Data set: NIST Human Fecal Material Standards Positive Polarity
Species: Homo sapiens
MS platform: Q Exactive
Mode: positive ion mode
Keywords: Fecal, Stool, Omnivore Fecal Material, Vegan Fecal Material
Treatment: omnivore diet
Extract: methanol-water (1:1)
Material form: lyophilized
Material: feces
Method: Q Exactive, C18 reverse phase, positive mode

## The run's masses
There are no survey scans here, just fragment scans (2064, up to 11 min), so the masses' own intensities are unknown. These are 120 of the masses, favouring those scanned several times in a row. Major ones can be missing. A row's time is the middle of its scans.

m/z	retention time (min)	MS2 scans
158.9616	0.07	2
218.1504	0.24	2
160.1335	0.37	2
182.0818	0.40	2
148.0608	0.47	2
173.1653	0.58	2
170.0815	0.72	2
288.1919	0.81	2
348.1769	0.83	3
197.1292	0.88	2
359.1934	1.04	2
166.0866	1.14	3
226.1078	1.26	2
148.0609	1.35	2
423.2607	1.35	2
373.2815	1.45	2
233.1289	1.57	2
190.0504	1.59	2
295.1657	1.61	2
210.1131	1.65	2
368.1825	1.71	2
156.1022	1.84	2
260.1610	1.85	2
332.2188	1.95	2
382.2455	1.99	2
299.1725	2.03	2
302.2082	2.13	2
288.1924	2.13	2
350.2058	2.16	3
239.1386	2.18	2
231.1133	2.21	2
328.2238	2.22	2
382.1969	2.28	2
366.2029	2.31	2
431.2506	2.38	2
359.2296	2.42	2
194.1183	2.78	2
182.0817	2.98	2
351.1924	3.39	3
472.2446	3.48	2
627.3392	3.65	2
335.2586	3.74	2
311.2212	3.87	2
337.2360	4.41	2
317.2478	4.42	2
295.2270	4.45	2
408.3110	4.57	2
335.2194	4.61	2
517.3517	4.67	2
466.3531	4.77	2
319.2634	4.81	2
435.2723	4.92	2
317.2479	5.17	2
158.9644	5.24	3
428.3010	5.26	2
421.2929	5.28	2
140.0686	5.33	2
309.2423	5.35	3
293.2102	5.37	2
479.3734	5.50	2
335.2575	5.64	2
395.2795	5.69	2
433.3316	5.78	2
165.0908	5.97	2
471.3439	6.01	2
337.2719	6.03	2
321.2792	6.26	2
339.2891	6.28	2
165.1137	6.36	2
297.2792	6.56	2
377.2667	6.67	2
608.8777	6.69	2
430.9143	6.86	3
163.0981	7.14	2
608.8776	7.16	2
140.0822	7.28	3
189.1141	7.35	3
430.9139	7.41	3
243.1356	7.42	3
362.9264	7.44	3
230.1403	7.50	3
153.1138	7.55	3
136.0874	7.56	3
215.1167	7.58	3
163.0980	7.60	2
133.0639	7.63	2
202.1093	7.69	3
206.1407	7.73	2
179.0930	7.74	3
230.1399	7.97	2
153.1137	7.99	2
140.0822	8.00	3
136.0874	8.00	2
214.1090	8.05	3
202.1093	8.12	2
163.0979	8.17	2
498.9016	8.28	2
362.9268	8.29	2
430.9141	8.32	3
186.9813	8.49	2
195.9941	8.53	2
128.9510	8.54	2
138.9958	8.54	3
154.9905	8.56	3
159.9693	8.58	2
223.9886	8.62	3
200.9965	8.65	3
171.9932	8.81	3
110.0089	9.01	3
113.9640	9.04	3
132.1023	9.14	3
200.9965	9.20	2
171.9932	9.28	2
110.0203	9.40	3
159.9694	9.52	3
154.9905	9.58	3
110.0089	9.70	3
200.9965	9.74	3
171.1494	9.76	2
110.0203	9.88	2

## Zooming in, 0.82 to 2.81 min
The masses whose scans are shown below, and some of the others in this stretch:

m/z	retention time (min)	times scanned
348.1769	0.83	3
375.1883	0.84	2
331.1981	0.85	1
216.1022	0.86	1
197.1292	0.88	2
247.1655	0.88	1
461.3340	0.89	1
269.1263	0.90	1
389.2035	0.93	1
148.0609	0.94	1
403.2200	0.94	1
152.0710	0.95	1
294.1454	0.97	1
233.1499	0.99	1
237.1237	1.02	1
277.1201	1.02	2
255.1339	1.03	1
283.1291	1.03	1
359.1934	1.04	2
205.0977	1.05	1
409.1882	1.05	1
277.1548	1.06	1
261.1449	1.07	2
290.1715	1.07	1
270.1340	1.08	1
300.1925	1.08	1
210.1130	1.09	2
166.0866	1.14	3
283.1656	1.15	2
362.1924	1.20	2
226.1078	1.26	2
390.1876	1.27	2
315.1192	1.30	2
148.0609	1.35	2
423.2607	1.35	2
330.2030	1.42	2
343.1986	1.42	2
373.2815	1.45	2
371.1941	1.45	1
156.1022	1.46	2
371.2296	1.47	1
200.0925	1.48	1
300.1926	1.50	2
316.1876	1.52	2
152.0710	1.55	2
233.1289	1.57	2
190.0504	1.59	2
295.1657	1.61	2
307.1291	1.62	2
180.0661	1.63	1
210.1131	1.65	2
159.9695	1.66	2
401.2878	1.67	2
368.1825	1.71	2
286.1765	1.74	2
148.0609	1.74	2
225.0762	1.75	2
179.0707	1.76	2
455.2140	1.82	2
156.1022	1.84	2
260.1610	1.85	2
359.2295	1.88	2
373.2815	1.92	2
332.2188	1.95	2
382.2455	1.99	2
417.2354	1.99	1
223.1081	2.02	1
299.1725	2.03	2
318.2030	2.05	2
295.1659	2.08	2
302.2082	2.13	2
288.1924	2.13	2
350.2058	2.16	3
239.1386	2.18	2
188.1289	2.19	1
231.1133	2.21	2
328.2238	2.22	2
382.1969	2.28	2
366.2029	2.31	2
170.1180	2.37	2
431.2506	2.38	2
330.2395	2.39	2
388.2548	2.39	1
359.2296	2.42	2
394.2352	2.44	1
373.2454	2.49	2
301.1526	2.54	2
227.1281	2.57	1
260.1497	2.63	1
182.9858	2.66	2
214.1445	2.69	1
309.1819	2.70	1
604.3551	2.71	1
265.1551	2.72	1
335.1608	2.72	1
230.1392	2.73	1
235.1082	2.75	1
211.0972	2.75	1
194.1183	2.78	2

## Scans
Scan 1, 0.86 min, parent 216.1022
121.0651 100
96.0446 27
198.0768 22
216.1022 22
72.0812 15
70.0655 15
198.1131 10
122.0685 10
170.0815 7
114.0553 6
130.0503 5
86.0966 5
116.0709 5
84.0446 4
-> Composition C13H14NO2+; not identified further. Estimated probability 1.00.
Assigned peaks:
70.0655 C4H8N+ (C9H6O2 lost)
84.0446 C4H6NO+ (C9H8O lost)
96.0446 C5H6NO+ (C8H8O lost)
114.0553 C5H8NO2+ (C8H6 lost)
116.0709 C5H10NO2+ (C8H4 lost)
121.0651 C8H9O+ (C5H5NO lost)
216.1022 C13H14NO2+ (precursor)

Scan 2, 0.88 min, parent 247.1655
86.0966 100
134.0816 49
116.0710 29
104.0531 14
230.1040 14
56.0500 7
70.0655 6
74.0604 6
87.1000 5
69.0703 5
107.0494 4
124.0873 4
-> C11H23N2O4+; most likely C11H22N2O4 as [M+H]+. No structure assigned. Estimated probability 0.98. Likely class: Carboxylic acids and derivatives.
Assigned peaks:
56.0500 C3H6N+ (C8H17NO4 lost)
69.0703 C5H9+ (C6H14N2O4 lost)
70.0655 C4H8N+ (C7H15NO4 lost)
74.0604 C3H8NO+ (C8H15NO3 lost)
86.0966 C5H12N+ (C6H11NO4 lost)
107.0494 C7H7O+
116.0710 C5H10NO2+ (C6H13NO2 lost)
134.0816 C5H12NO3+ (C6H11NO lost)

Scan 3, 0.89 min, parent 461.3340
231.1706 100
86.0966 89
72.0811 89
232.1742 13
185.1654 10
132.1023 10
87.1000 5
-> Composition C22H45N4O6+; not identified further. Estimated probability 0.98. Likely class: Carboxylic acids and derivatives.
Assigned peaks:
72.0811 C4H10N+
86.0966 C5H12N+
132.1023 C6H14NO2+
185.1654 C10H21N2O+
231.1706 C11H23N2O3+

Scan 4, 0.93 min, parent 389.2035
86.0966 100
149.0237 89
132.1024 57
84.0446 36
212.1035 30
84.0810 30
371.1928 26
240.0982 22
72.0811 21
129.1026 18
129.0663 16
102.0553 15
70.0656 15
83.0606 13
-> C16H29N4O7+; most likely C16H28N4O7 as [M+H]+. No structure assigned. Estimated probability 0.99.
Possible structures for C16H28N4O7 [M+H]+ (probability):
Glu-Gln-Leu, CC(C)CC(NC(=O)C(CCC(N)=O)NC(=O)C(N)CCC(=O)O)C(=O)O 18%
Gln-Glu-Leu, CC(C)CC(NC(=O)C(CCC(=O)O)NC(=O)C(N)CCC(N)=O)C(=O)O 6%
Glu-Gln-Ile, CCC(C)C(NC(=O)C(CCC(N)=O)NC(=O)C(N)CCC(=O)O)C(=O)O 4%
something else 72%
Assigned peaks:
70.0656 C4H8N+
72.0811 C4H10N+
83.0606 C4H7N2+
84.0446 C4H6NO+
84.0810 C5H10N+
86.0966 C5H12N+
102.0553 C4H8NO2+
129.0663 C5H9N2O2+
129.1026 C6H13N2O+
132.1024 C6H14NO2+
149.0237 C8H5O3+
212.1035 C9H14N3O3+ (C7H15NO4 lost)
240.0982 C10H14N3O4+ (C6H15NO3 lost)
371.1928 C16H27N4O6+ (H2O lost)

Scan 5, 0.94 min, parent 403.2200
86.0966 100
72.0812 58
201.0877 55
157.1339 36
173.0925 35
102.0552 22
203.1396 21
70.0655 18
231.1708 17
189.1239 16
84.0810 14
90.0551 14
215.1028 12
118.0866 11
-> C17H31N4O7+; most likely C17H30N4O7 as [M+H]+. No structure assigned. Estimated probability 0.96.
Assigned peaks:
70.0655 C4H8N+
72.0812 C4H10N+
84.0810 C5H10N+
86.0966 C5H12N+
90.0551 C3H8NO2+
102.0552 C4H8NO2+
118.0866 C5H12NO2+
157.1339 C8H17N2O+
173.0925 C7H13N2O3+
189.1239 C8H17N2O3+
201.0877 C8H13N2O4+
203.1396 C9H19N2O3+
215.1028 C9H15N2O4+ (C8H16N2O3 lost)
231.1708 C11H23N2O3+ (C6H8N2O4 lost)

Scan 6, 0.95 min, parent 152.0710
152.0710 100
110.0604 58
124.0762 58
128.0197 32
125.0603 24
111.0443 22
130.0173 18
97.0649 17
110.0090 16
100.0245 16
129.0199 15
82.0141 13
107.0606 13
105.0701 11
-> Composition C8H10NO2+; not identified further. Estimated probability 0.91.
Assigned peaks:
97.0649 C6H9O+ (C2HNO lost)
110.0604 C6H8NO+ (C2H2O lost)
111.0443 C6H7O2+ (C2H3N lost)
124.0762 C7H10NO+ (CO lost)
125.0603 C7H9O2+ (HCN lost)
152.0710 C8H10NO2+ (precursor)

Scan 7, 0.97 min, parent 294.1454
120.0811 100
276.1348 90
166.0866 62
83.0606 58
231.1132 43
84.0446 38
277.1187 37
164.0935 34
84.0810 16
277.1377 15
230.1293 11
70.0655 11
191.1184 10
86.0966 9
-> Composition C14H20N3O4+; not identified further. Estimated probability 1.00. Likely class: Carboxylic acids and derivatives.
Assigned peaks:
70.0655 C4H8N+
83.0606 C4H7N2+
84.0446 C4H6NO+
84.0810 C5H10N+
86.0966 C5H12N+
120.0811 C8H10N+ (C6H10N2O4 lost)
166.0866 C9H12NO2+ (C5H8N2O2 lost)
191.1184 C11H15N2O+ (C3H5NO3 lost)
230.1293 C13H16N3O+ (CH2O2 + H2O lost)
231.1132 C13H15N2O2+ (CH5NO2 lost)
276.1348 C14H18N3O3+ (H2O lost)
277.1187 C14H17N2O4+ (NH3 lost)

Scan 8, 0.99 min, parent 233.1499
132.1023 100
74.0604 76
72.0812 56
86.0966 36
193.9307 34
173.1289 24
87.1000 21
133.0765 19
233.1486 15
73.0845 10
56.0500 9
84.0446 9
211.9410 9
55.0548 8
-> C10H21N2O4+; most likely C10H20N2O4 as [M+H]+. No structure assigned. Estimated probability 0.97. Likely class: Carboxylic acids and derivatives.
Possible structures for C10H20N2O4 [M+H]+ (probability):
COC(=O)C(NC(=O)C(N)C(C)O)C(C)C (in silico) 23%
something else 77%
Assigned peaks:
55.0548 C4H7+ (C6H14N2O4 lost)
56.0500 C3H6N+ (C7H15NO4 lost)
72.0812 C4H10N+ (C6H11NO4 lost)
74.0604 C3H8NO+ (C7H13NO3 lost)
84.0446 C4H6NO+ (C6H15NO3 lost)
86.0966 C5H12N+ (C5H9NO4 lost)
132.1023 C6H14NO2+ (C4H7NO2 lost)
133.0765 C8H9N2+
173.1289 C8H17N2O2+ (C2H4O2 lost)
233.1486 C10H21N2O4+ (precursor)

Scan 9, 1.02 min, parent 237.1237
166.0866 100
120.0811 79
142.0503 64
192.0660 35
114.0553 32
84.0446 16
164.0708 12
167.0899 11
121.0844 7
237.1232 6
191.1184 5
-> Tentative: Ala-phe (C12H16N2O3, [M+H]+), CC(N)C(=O)NC(Cc1ccccc1)C(=O)O, or a close isomer. Class: Organic acids and derivatives / Carboxylic acids and derivatives.
Assigned peaks:
120.0811 C8H10N+ (C4H7NO3 lost)
166.0866 C9H12NO2+ (C3H5NO lost)
191.1184 C11H15N2O+ (CH2O2 lost)
237.1232 C12H17N2O3+ (precursor)

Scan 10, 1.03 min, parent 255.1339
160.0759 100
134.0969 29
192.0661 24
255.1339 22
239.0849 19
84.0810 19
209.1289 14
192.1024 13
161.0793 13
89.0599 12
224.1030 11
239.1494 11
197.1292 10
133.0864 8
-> Tentative composition C12H19N2O4+. Estimated probability 0.54.
Assigned peaks:
84.0810 C5H10N+ (C7H9NO4 lost)
89.0599 C4H9O2+ (C8H10N2O2 lost)
133.0864 C6H13O3+ (C6H6N2O lost)
134.0969 C9H12N+ (C3H7NO4 lost)
160.0759 C10H10NO+
192.0661 C10H10NO3+
192.1024 C11H14NO2+ (CH5NO2 lost)
197.1292 C10H17N2O2+ (C2H2O2 lost)
209.1289 C11H17N2O2+ (CH2O2 lost)
255.1339 C12H19N2O4+ (precursor)

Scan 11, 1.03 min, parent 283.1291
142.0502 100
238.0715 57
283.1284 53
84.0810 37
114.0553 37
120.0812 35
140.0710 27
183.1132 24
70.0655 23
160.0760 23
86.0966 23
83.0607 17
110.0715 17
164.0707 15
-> Composition C13H19N2O5+; not identified further. Estimated probability 0.92.
Assigned peaks:
70.0655 C4H8N+
83.0607 C4H7N2+
84.0810 C5H10N+ (C8H9NO5 lost)
86.0966 C5H12N+ (C8H7NO5 lost)
114.0553 C5H8NO2+ (C8H11NO3 lost)
120.0812 C8H10N+ (C5H9NO5 lost)
140.0710 C7H10NO2+ (C6H9NO3 lost)
142.0502 C6H8NO3+ (C7H11NO2 lost)
160.0760 C10H10NO+ (C3H9NO4 lost)
164.0707 C9H10NO2+ (C4H9NO3 lost)
183.1132 C9H15N2O2+ (C4H4O3 lost)
238.0715 C11H12NO5+ (C2H7N lost)
283.1284 C13H19N2O5+ (precursor)

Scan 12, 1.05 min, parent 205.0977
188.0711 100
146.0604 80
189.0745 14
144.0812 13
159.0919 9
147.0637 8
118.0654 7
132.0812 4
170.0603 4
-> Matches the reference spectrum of Tryptophan. Formula C11H12N2O2, ion [M+H]+, structure NC(Cc1c[nH]c2ccccc12)C(=O)O. The isomer O=C(O)CNCc1c[nH]c2ccccc12 fits about as well. (Organoheterocyclic compounds / Indoles and derivatives).
Assigned peaks:
118.0654 C8H8N+ (C3H5NO2 lost)
132.0812 C9H10N+ (C2H3NO2 lost)
144.0812 C10H10N+ (CH3NO2 lost)
146.0604 C9H8NO+ (C2H5NO lost)
159.0919 C10H11N2+ (CH2O2 lost)
170.0603 C11H8NO+ (H2O + NH3 lost)
188.0711 C11H10NO2+ (NH3 lost)

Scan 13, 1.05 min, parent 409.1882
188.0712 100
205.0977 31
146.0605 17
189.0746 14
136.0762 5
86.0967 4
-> Appears at about the same time as scan 12, and the two masses fit one molecule, C11H12N2O2, as [M+H]+ there and [2M+H]+ here. The ion is then C22H25N4O4+.
Assigned peaks:
86.0967 C5H12N+
136.0762 C8H10NO+
146.0605 C9H8NO+
188.0712 C11H10NO2+
205.0977 C11H13N2O2+

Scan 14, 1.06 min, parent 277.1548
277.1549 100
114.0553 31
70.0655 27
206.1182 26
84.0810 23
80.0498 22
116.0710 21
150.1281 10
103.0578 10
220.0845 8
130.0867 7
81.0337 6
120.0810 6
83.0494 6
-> Tentative composition C15H21N2O3+. This ion alone may not settle the call. Estimated probability 0.65.
Assigned peaks:
70.0655 C4H8N+
80.0498 C5H6N+ (C10H15NO3 lost)
81.0337 C5H5O+ (C10H16N2O2 lost)
83.0494 C5H7O+ (C10H14N2O2 lost)
84.0810 C5H10N+ (C10H11NO3 lost)
114.0553 C5H8NO2+ (C10H13NO lost)
116.0710 C5H10NO2+ (C10H11NO lost)
120.0810 C8H10N+ (C7H11NO3 lost)
130.0867 C6H12NO2+ (C9H9NO lost)
150.1281 C10H16N+ (C5H5NO3 lost)
206.1182 C12H16NO2+ (C3H5NO lost)
220.0845 C11H12N2O3+•
277.1549 C15H21N2O3+ (precursor)

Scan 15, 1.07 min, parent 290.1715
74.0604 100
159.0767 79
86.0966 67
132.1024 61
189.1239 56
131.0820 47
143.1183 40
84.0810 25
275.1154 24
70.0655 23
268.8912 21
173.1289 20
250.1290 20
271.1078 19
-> C12H24N3O5+; most likely C12H23N3O5 as [M+H]+. No structure assigned. Estimated probability 0.96. Likely class: Carboxylic acids and derivatives.
Possible structures for C12H23N3O5 [M+H]+ (probability):
Thr-Gly-Leu, CC(C)CC(NC(=O)CNC(=O)C(N)C(C)O)C(=O)O 29%
Thr-Gly-Ile, CCC(C)C(NC(=O)CNC(=O)C(N)C(C)O)C(=O)O 13%
something else 58%
Assigned peaks:
70.0655 C4H8N+
74.0604 C3H8NO+
84.0810 C5H10N+
86.0966 C5H12N+
131.0820 C5H11N2O2+ (C7H13NO3 lost)
132.1024 C6H14NO2+ (C6H10N2O3 lost)
143.1183 C7H15N2O+ (C5H9NO4 lost)
159.0767 C6H11N2O3+ (C6H13NO2 lost)
173.1289 C8H17N2O2+ (C4H7NO3 lost)
189.1239 C8H17N2O3+ (C4H7NO2 lost)

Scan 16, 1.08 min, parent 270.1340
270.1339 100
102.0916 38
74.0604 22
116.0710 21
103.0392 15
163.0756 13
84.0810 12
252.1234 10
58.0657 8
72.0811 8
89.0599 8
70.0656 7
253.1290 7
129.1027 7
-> C13H20NO5+; most likely C13H19NO5 as [M+H]+. No structure assigned. Estimated probability 0.80.
Assigned peaks:
58.0657 C3H8N+
70.0656 C4H8N+
72.0811 C4H10N+ (C9H10O5 lost)
74.0604 C3H8NO+ (C10H12O4 lost)
84.0810 C5H10N+ (C8H10O5 lost)
89.0599 C4H9O2+ (C9H11NO3 lost)
102.0916 C5H12NO+ (C8H8O4 lost)
103.0392 C4H7O3+ (C9H13NO2 lost)
116.0710 C5H10NO2+ (C8H10O3 lost)
163.0756 C10H11O2+ (C3H9NO3 lost)
252.1234 C13H18NO4+ (H2O lost)
270.1339 C13H20NO5+ (precursor)

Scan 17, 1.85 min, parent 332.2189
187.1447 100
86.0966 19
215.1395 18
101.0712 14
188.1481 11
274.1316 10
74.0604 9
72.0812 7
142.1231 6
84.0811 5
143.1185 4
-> C15H30N3O5+; most likely C15H29N3O5 as [M+H]+. No structure assigned. Estimated probability 0.98. Likely class: Carboxylic acids and derivatives.
Possible structures for C15H29N3O5 [M+H]+ (probability):
Thr-Leu-Val, CC(C)CC(NC(=O)C(N)C(C)O)C(=O)NC(C(=O)O)C(C)C 16%
Thr-Ile-Val, CCC(C)C(NC(=O)C(N)C(C)O)C(=O)NC(C(=O)O)C(C)C 11%
something else 73%
Assigned peaks:
72.0812 C4H10N+
74.0604 C3H8NO+
84.0811 C5H10N+
86.0966 C5H12N+
101.0712 C4H9N2O+
142.1231 C8H16NO+ (C7H14N2O4 lost)
143.1185 C7H15N2O+ (C8H15NO4 lost)
187.1447 C9H19N2O2+ (C6H11NO3 lost)
215.1395 C10H19N2O3+ (C5H11NO2 lost)

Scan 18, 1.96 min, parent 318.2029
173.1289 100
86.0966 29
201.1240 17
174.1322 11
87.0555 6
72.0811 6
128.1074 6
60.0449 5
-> C14H28N3O5+; most likely C14H27N3O5 as [M+H]+. No structure assigned. Estimated probability 1.00. Likely class: Carboxylic acids and derivatives.
Possible structures for C14H27N3O5 [M+H]+ (probability):
Ser-Ile-Val, CCC(C)C(NC(=O)C(N)CO)C(=O)NC(C(=O)O)C(C)C 35%
Ser-Leu-Val, CC(C)CC(NC(=O)C(N)CO)C(=O)NC(C(=O)O)C(C)C 11%
something else 54%
Assigned peaks:
60.0449 C2H6NO+
72.0811 C4H10N+
86.0966 C5H12N+
87.0555 C3H7N2O+
128.1074 C7H14NO+ (C7H14N2O4 lost)
173.1289 C8H17N2O2+ (C6H11NO3 lost)
201.1240 C9H17N2O3+ (C5H11NO2 lost)

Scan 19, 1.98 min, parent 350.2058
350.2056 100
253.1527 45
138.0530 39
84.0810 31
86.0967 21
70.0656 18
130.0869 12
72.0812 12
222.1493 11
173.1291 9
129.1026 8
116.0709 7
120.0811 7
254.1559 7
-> C16H29N3NaO4+; most likely C16H29N3O4 as [M+Na]+. No structure assigned. Estimated probability 0.91.
Assigned peaks:
70.0656 C4H8N+
72.0812 C4H10N+
84.0810 C5H10N+
86.0967 C5H12N+
116.0709 C5H10NO2+
120.0811 C8H10N+
129.1026 C6H13N2O+
130.0869 C6H12NO2+
138.0530 C5H9NNaO2+
173.1291 C8H17N2O2+ (C8H12NNaO2 lost)
222.1493 C13H20NO2+ (C3H9N2NaO2 lost)
253.1527 C11H22N2NaO3+ (C5H7NO lost)
350.2056 C16H29N3NaO4+ (precursor)

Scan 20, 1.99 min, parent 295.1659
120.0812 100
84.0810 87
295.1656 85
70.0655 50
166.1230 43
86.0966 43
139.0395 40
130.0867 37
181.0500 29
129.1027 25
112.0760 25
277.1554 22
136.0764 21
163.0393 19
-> Tentative composition C15H23N2O4+. Estimated probability 0.69. Likely class: Carboxylic acids and derivatives.
Assigned peaks:
70.0655 C4H8N+
84.0810 C5H10N+
86.0966 C5H12N+
112.0760 C6H10NO+ (C9H13NO3 lost)
120.0812 C8H10N+ (C7H13NO4 lost)
129.1027 C6H13N2O+ (C9H10O3 lost)
130.0867 C6H12NO2+ (C9H11NO2 lost)
136.0764 C8H10NO+ (C7H13NO3 lost)
139.0395 C7H7O3+ (C8H16N2O lost)
163.0393 C9H7O3+ (C6H16N2O lost)
166.1230 C10H16NO+ (C5H7NO3 lost)
181.0500 C9H9O4+ (C6H14N2 lost)
277.1554 C15H21N2O3+ (H2O lost)
295.1656 C15H23N2O4+ (precursor)

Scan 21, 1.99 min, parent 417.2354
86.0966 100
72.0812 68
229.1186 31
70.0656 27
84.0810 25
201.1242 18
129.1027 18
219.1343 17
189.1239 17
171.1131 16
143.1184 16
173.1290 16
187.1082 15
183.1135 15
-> C18H33N4O7+; most likely C18H32N4O7 as [M+H]+. No structure assigned. Estimated probability 0.95. Likely class: Polypeptides.
Assigned peaks:
70.0656 C4H8N+
72.0812 C4H10N+
84.0810 C5H10N+
86.0966 C5H12N+
129.1027 C6H13N2O+
143.1184 C7H15N2O+
171.1131 C8H15N2O2+
173.1290 C8H17N2O2+
183.1135 C9H15N2O2+
187.1082 C8H15N2O3+
189.1239 C8H17N2O3+
201.1242 C9H17N2O3+
219.1343 C9H19N2O4+ (C9H14N2O3 lost)
229.1186 C10H17N2O4+ (C8H16N2O3 lost)

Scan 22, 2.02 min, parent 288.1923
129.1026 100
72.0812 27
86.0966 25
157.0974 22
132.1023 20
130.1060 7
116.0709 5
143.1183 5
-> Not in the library, but it fragments like ValylIsoleucine (CCC(C)C(NC(=O)C(N)C(C)C)C(=O)O) offset by +57.0215 = +C2H3NO. (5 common, 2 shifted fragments) That gives C13H25N3O4 ([M+H]+). Treat the relationship as a lead only.
Assigned peaks:
72.0812 C4H10N+
86.0966 C5H12N+
116.0709 C5H10NO2+ (C8H16N2O2 lost)
129.1026 C6H13N2O+ (C7H13NO3 lost)
132.1023 C6H14NO2+ (C7H12N2O2 lost)
143.1183 C7H15N2O+ (C6H11NO3 lost)

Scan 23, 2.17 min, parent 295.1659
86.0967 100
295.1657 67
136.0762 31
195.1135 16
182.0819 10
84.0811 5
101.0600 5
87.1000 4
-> [M+H]+ of C15H22N2O4: H-Leu-Tyr-OH, CC(C)CC(N)C(=O)NC(Cc1ccc(O)cc1)C(=O)O, or an isomer much like it. Estimated probability 0.95. Likely class: Carboxylic acids and derivatives.
Possible structures for C15H22N2O4 [M+H]+ (probability):
H-Leu-Tyr-OH, CC(C)CC(N)C(=O)NC(Cc1ccc(O)cc1)C(=O)O 23%
Ile-Tyr, CCC(C)C(N)C(=O)NC(Cc1ccc(O)cc1)C(=O)O 7%
something else 70%
Assigned peaks:
84.0811 C5H10N+
86.0967 C5H12N+
101.0600 C5H9O2+ (C10H14N2O2 lost)
136.0762 C8H10NO+ (C7H13NO3 lost)
182.0819 C9H12NO3+ (C6H11NO lost)
195.1135 C10H15N2O2+ (C5H8O2 lost)
295.1657 C15H23N2O4+ (precursor)

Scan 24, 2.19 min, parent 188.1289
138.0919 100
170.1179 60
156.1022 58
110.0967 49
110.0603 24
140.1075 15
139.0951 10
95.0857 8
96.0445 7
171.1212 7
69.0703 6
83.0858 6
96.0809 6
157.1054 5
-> C9H18NO3+; most likely C9H17NO3 as [M+H]+. No structure assigned. Estimated probability 0.99.
Assigned peaks:
69.0703 C5H9+ (C4H9NO3 lost)
83.0858 C6H11+ (C3H7NO3 lost)
95.0857 C7H11+ (C2H7NO3 lost)
96.0445 C5H6NO+
96.0809 C6H10N+ (C3H8O3 lost)
110.0603 C6H8NO+
110.0967 C7H12N+ (C2H6O3 lost)
138.0919 C8H12NO+
140.1075 C8H14NO+ (CH4O2 lost)
156.1022 C8H14NO2+ (CH4O lost)
170.1179 C9H16NO2+ (H2O lost)

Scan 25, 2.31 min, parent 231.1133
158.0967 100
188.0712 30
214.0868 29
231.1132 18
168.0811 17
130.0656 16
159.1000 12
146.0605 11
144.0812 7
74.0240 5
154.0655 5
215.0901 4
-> Neutral formula C13H14N2O2 ([M+H]+); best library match Tetrahydroharman-3-carboxylic acid, SMILES CC1NC(C(=O)O)Cc2c1[nH]c1ccccc21. Belongs to Harmala alkaloids.
Assigned peaks:
74.0240 C2H4NO2+ (C11H11N lost)
130.0656 C9H8N+ indolylmethyl (quinolinium)
144.0812 C10H10N+ (C3H5NO2 lost)
146.0605 C9H8NO+ (C4H7NO lost)
154.0655 C11H8N+ (C2H7NO2 lost)
158.0967 C11H12N+ (C2H3NO2 lost)
168.0811 C12H10N+ (CH5NO2 lost)
188.0712 C11H10NO2+ (C2H5N lost)
214.0868 C13H12NO2+ (NH3 lost)
231.1132 C13H15N2O2+ (precursor)

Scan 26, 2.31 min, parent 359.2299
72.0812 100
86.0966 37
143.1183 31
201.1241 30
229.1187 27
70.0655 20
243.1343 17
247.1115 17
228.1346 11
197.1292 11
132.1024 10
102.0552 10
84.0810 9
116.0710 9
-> C16H31N4O5+; most likely C16H30N4O5 as [M+H]+. No structure assigned. Estimated probability 0.94.
Assigned peaks:
70.0655 C4H8N+
72.0812 C4H10N+
84.0810 C5H10N+
86.0966 C5H12N+
102.0552 C4H8NO2+
116.0710 C5H10NO2+
132.1024 C6H14NO2+
143.1183 C7H15N2O+
197.1292 C10H17N2O2+ (C6H14N2O3 lost)
201.1241 C9H17N2O3+ (C7H14N2O2 lost)
228.1346 C10H18N3O3+ (C6H13NO2 lost)
229.1187 C10H17N2O4+ (C6H14N2O lost)
243.1343 C11H19N2O4+ (C5H12N2O lost)

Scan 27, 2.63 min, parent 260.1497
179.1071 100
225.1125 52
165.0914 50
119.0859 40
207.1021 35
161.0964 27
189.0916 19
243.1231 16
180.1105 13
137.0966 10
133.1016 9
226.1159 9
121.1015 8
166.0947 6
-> Composition C12H22NO5+; not identified further. Estimated probability 1.00.
Assigned peaks:
119.0859 C9H11+
121.1015 C9H13+ (C3H9NO5 lost)
133.1016 C10H13+
137.0966 C9H13O+ (C3H9NO4 lost)
161.0964 C11H13O+
165.0914 C10H13O2+
179.1071 C11H15O2+
189.0916 C12H13O2+
207.1021 C12H15O3+ (2 H2O + NH3 lost)
225.1125 C12H17O4+ (H2O + NH3 lost)
243.1231 C12H19O5+ (NH3 lost)

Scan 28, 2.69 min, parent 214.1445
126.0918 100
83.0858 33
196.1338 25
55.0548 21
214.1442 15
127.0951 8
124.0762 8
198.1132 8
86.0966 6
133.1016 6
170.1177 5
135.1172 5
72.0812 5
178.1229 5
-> Composition C11H20NO3+; not identified further. Estimated probability 0.96.
Assigned peaks:
55.0548 C4H7+ (C7H13NO3 lost)
72.0812 C4H10N+ (C7H10O3 lost)
83.0858 C6H11+ (C5H9NO3 lost)
86.0966 C5H12N+ (C6H8O3 lost)
124.0762 C7H10NO+ (C4H10O2 lost)
126.0918 C7H12NO+ (C4H8O2 lost)
133.1016 C10H13+
135.1172 C10H15+ (CH5NO3 lost)
170.1177 C9H16NO2+ (C2H4O lost)
178.1229 C11H16NO+ (2 H2O lost)
196.1338 C11H18NO2+ (H2O lost)
198.1132 C10H16NO3+ (CH4 lost)
214.1442 C11H20NO3+ (precursor)

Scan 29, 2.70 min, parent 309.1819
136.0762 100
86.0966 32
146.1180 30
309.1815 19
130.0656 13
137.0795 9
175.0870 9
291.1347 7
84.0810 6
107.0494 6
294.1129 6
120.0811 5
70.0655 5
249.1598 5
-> Level 3: related to the [M+H]+ ion of H-Tyr-Leu-OH, CC(C)CC(NC(=O)C(N)Cc1ccc(O)cc1)C(=O)O, with +CH2 (+14.0157 Da). 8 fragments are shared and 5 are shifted. Formula C16H24N2O4, [M+H]+. Treat the relationship as a lead only.
Assigned peaks:
70.0655 C4H8N+
84.0810 C5H10N+
86.0966 C5H12N+
120.0811 C8H10N+ (C8H15NO4 lost)
136.0762 C8H10NO+ (C8H15NO3 lost)
146.1180 C7H16NO2+ (C9H9NO2 lost)
249.1598 C14H21N2O2+ (C2H4O2 lost)
309.1815 C16H25N2O4+ (precursor)

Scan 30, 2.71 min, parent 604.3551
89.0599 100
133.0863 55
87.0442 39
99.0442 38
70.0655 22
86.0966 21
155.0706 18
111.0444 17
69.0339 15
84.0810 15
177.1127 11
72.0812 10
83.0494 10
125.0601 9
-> Composition C26H54NO14+; not identified further. Estimated probability 0.97.
Assigned peaks:
69.0339 C4H5O+
83.0494 C5H7O+
87.0442 C4H7O2+
89.0599 C4H9O2+
99.0442 C5H7O2+
111.0444 C6H7O2+
125.0601 C7H9O2+
133.0863 C6H13O3+
155.0706 C8H11O3+
177.1127 C8H17O4+

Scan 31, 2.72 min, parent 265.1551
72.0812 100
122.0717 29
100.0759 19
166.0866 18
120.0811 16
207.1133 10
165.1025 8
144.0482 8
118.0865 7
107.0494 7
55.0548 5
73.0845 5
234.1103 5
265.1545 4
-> Level 3: C14H20N2O3 | [M+H]+ | Valylphenylalanine or isomer | CC(C)C(N)C(=O)NC(Cc1ccccc1)C(=O)O. Belongs to Carboxylic acids and derivatives.
Assigned peaks:
55.0548 C4H7+
72.0812 C4H10N+ (C10H11NO3 lost)
100.0759 C5H10NO+ (C9H11NO2 lost)
107.0494 C7H7O+ (C7H14N2O2 lost)
120.0811 C8H10N+ (C6H11NO3 lost)
166.0866 C9H12NO2+ (C5H9NO lost)
265.1545 C14H21N2O3+ (precursor)

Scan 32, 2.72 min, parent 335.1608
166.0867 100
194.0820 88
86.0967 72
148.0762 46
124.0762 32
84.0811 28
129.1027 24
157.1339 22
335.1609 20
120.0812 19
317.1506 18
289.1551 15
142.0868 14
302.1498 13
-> C17H23N2O5+; most likely C17H22N2O5 as [M+H]+. No structure assigned. Estimated probability 0.73.
Assigned peaks:
84.0811 C5H10N+
86.0967 C5H12N+
120.0812 C8H10N+
124.0762 C7H10NO+
129.1027 C6H13N2O+
142.0868 C7H12NO2+ (C10H11NO3 lost)
148.0762 C9H10NO+ (C8H13NO4 lost)
157.1339 C8H17N2O+ (C9H6O4 lost)
166.0867 C9H12NO2+ (C8H11NO3 lost)
194.0820 C10H12NO3+ (C7H11NO2 lost)
289.1551 C16H21N2O3+ (CH2O2 lost)
317.1506 C17H21N2O4+ (H2O lost)
335.1609 C17H23N2O5+ (precursor)

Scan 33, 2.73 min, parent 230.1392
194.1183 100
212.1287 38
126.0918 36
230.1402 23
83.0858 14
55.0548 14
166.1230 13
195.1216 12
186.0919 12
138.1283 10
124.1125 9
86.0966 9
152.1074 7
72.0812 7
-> C11H20NO4+; most likely C11H19NO4 as [M+H]+. No structure assigned. Estimated probability 0.86.
Assigned peaks:
55.0548 C4H7+ (C7H13NO4 lost)
72.0812 C4H10N+ (C7H10O4 lost)
83.0858 C6H11+ (C5H9NO4 lost)
86.0966 C5H12N+ (C6H8O4 lost)
124.1125 C8H14N+ (C3H6O4 lost)
126.0918 C7H12NO+ (C4H8O3 lost)
138.1283 C9H16N+ (C2H4O4 lost)
152.1074 C9H14NO+ (C2H6O3 lost)
166.1230 C10H16NO+ (CH2O2 + H2O lost)
194.1183 C11H16NO2+ (2 H2O lost)
212.1287 C11H18NO3+ (H2O lost)
230.1402 C11H20NO4+ (precursor)

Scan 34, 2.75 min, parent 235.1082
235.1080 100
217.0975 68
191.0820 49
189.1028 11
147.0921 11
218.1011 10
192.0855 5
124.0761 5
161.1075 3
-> Composition C12H15N2O3+; not identified further. Estimated probability 1.00.
Assigned peaks:
124.0761 C7H10NO+ (C5H5NO2 lost)
147.0921 C9H11N2+ (C3H4O3 lost)
161.1075 C10H13N2+ (C2H2O3 lost)
189.1028 C11H13N2O+ (CH2O2 lost)
191.0820 C10H11N2O2+ (C2H4O lost)
217.0975 C12H13N2O2+ (H2O lost)
235.1080 C12H15N2O3+ (precursor)

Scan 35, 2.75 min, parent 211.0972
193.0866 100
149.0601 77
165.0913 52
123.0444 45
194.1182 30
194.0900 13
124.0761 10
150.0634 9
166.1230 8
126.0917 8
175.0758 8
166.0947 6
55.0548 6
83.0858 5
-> C11H15O4+; most likely C11H14O4 as [M+H]+. No structure assigned. Estimated probability 0.97.
Possible structures for C11H14O4 [M+H]+ (probability):
O=C(O)CCCCc1cc(O)cc(O)c1 42%
5-34DiHydroxyPhenylValeric acid, O=C(O)CCCCc1ccc(O)c(O)c1 8%
something else 50%
Assigned peaks:
55.0548 C4H7+ (C7H8O4 lost)
83.0858 C6H11+ (C5H4O4 lost)
123.0444 C7H7O2+ (C4H8O2 lost)
149.0601 C9H9O2+ (C2H6O2 lost)
165.0913 C10H13O2+ (CH2O2 lost)
175.0758 C11H11O2+ (2 H2O lost)
193.0866 C11H13O3+ (H2O lost)

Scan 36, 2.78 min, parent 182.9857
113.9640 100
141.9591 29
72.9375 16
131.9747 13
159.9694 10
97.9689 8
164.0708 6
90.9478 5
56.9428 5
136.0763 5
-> Likely inorganic or metal-containing ion. Estimated probability 0.80.

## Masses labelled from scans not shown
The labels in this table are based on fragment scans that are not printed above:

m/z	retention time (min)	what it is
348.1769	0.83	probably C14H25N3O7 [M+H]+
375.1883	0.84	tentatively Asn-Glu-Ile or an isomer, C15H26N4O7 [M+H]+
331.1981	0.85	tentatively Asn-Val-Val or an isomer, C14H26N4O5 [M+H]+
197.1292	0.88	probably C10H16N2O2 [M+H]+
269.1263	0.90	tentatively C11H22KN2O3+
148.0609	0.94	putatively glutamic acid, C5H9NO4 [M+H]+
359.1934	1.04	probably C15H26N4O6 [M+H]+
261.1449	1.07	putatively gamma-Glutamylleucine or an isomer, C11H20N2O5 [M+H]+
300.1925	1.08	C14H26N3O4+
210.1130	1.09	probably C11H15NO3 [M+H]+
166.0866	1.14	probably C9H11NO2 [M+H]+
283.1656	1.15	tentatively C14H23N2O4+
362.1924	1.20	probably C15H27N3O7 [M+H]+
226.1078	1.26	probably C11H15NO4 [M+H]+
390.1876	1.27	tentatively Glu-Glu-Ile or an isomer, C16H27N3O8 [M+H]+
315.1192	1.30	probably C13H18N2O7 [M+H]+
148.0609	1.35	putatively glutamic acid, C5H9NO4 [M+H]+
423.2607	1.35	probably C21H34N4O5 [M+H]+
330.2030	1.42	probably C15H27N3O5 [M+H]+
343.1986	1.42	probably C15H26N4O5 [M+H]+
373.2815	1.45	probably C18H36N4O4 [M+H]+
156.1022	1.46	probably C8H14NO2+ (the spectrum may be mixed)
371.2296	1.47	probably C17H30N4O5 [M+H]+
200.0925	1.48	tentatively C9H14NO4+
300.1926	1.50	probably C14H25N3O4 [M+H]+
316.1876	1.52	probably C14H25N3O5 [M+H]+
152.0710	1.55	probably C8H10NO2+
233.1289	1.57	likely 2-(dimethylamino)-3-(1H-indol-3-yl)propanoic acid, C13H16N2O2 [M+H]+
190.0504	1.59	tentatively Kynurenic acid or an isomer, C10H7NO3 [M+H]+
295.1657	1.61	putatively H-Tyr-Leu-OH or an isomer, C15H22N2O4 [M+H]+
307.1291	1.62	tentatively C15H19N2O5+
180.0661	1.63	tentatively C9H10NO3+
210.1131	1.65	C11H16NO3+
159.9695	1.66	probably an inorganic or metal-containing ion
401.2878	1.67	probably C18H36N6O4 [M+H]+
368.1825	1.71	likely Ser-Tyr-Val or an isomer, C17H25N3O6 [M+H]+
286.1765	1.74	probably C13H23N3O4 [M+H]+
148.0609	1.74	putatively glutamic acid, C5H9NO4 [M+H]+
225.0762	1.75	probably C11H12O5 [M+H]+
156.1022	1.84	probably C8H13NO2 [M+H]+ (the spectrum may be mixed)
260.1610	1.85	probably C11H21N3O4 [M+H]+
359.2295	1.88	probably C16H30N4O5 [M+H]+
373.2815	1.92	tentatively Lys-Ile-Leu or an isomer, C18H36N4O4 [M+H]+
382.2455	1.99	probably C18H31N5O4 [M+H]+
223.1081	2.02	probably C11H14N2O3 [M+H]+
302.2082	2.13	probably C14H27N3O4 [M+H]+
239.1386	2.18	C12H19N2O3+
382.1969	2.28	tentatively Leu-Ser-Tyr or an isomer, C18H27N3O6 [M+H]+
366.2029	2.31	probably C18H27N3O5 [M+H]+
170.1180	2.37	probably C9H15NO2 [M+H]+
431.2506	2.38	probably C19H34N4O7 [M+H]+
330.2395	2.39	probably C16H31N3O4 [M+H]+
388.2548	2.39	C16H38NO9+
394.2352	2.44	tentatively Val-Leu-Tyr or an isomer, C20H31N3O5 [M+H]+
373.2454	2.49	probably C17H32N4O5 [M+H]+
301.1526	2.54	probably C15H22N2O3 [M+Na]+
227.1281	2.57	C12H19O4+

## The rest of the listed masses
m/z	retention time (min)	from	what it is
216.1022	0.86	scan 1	C13H14NO2+
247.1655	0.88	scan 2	probably C11H22N2O4 [M+H]+
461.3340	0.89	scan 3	C22H45N4O6+
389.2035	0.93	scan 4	probably C16H28N4O7 [M+H]+
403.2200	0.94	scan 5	probably C17H30N4O7 [M+H]+
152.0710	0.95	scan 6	C8H10NO2+
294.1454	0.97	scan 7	C14H20N3O4+
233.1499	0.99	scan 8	probably C10H20N2O4 [M+H]+
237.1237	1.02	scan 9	tentatively Ala-phe or an isomer, C12H16N2O3 [M+H]+
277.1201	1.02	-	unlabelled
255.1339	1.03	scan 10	tentatively C12H19N2O4+
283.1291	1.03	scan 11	C13H19N2O5+
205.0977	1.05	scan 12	putatively Tryptophan or an isomer, C11H12N2O2 [M+H]+
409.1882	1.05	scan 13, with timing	probably [2M+H]+ of the molecule that gives 205.0977 (putatively Tryptophan or an isomer)
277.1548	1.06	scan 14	tentatively C15H21N2O3+
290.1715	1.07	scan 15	probably C12H23N3O5 [M+H]+
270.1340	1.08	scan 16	probably C13H19NO5 [M+H]+
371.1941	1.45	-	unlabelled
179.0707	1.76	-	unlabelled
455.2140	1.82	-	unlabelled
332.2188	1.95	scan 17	probably C15H29N3O5 [M+H]+
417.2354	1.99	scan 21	probably C18H32N4O7 [M+H]+
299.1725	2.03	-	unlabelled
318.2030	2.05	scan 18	probably C14H27N3O5 [M+H]+
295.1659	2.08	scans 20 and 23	H-Leu-Tyr-OH or an isomer, C15H22N2O4 [M+H]+
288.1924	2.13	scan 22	probably C13H25N3O4 [M+H]+
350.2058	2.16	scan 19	probably C16H29N3O4 [M+Na]+
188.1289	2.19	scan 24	probably C9H17NO3 [M+H]+
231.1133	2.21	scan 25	putatively Tetrahydroharman-3-carboxylic acid, C13H14N2O2 [M+H]+
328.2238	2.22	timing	probably [M+H]+ of the molecule that gives 350.2058 (C16H29N3O4)
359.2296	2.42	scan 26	probably C16H30N4O5 [M+H]+
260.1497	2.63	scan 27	C12H22NO5+
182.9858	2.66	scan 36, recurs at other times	probably an inorganic or metal-containing ion (perhaps background, or a peak's tail)
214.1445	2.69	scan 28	C11H20NO3+
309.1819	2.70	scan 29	probably C16H24N2O4 [M+H]+
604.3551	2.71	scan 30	C26H54NO14+
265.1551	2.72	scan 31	tentatively Valylphenylalanine or an isomer, C14H20N2O3 [M+H]+
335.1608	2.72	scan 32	probably C17H22N2O5 [M+H]+
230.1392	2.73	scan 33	probably C11H19NO4 [M+H]+
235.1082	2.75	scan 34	C12H15N2O3+
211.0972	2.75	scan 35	probably C11H14O4 [M+H]+
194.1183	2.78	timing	probably [M+H-2H2O]+ of the molecule that gives 230.1392 (C11H19NO4)

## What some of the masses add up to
- At 1.05 min, 2 masses probably come from one molecule, putatively Tryptophan or an isomer (C11H12N2O2): 205.0977 [M+H]+ and 409.1882 [2M+H]+.
- At 2.16 min, 2 masses probably come from one molecule, C16H29N3O4: 350.2058 [M+Na]+ and 328.2238 [M+H]+.
- At 2.73 min, 2 masses probably come from one molecule, C11H19NO4: 230.1392 [M+H]+ and 194.1183 [M+H-2H2O]+.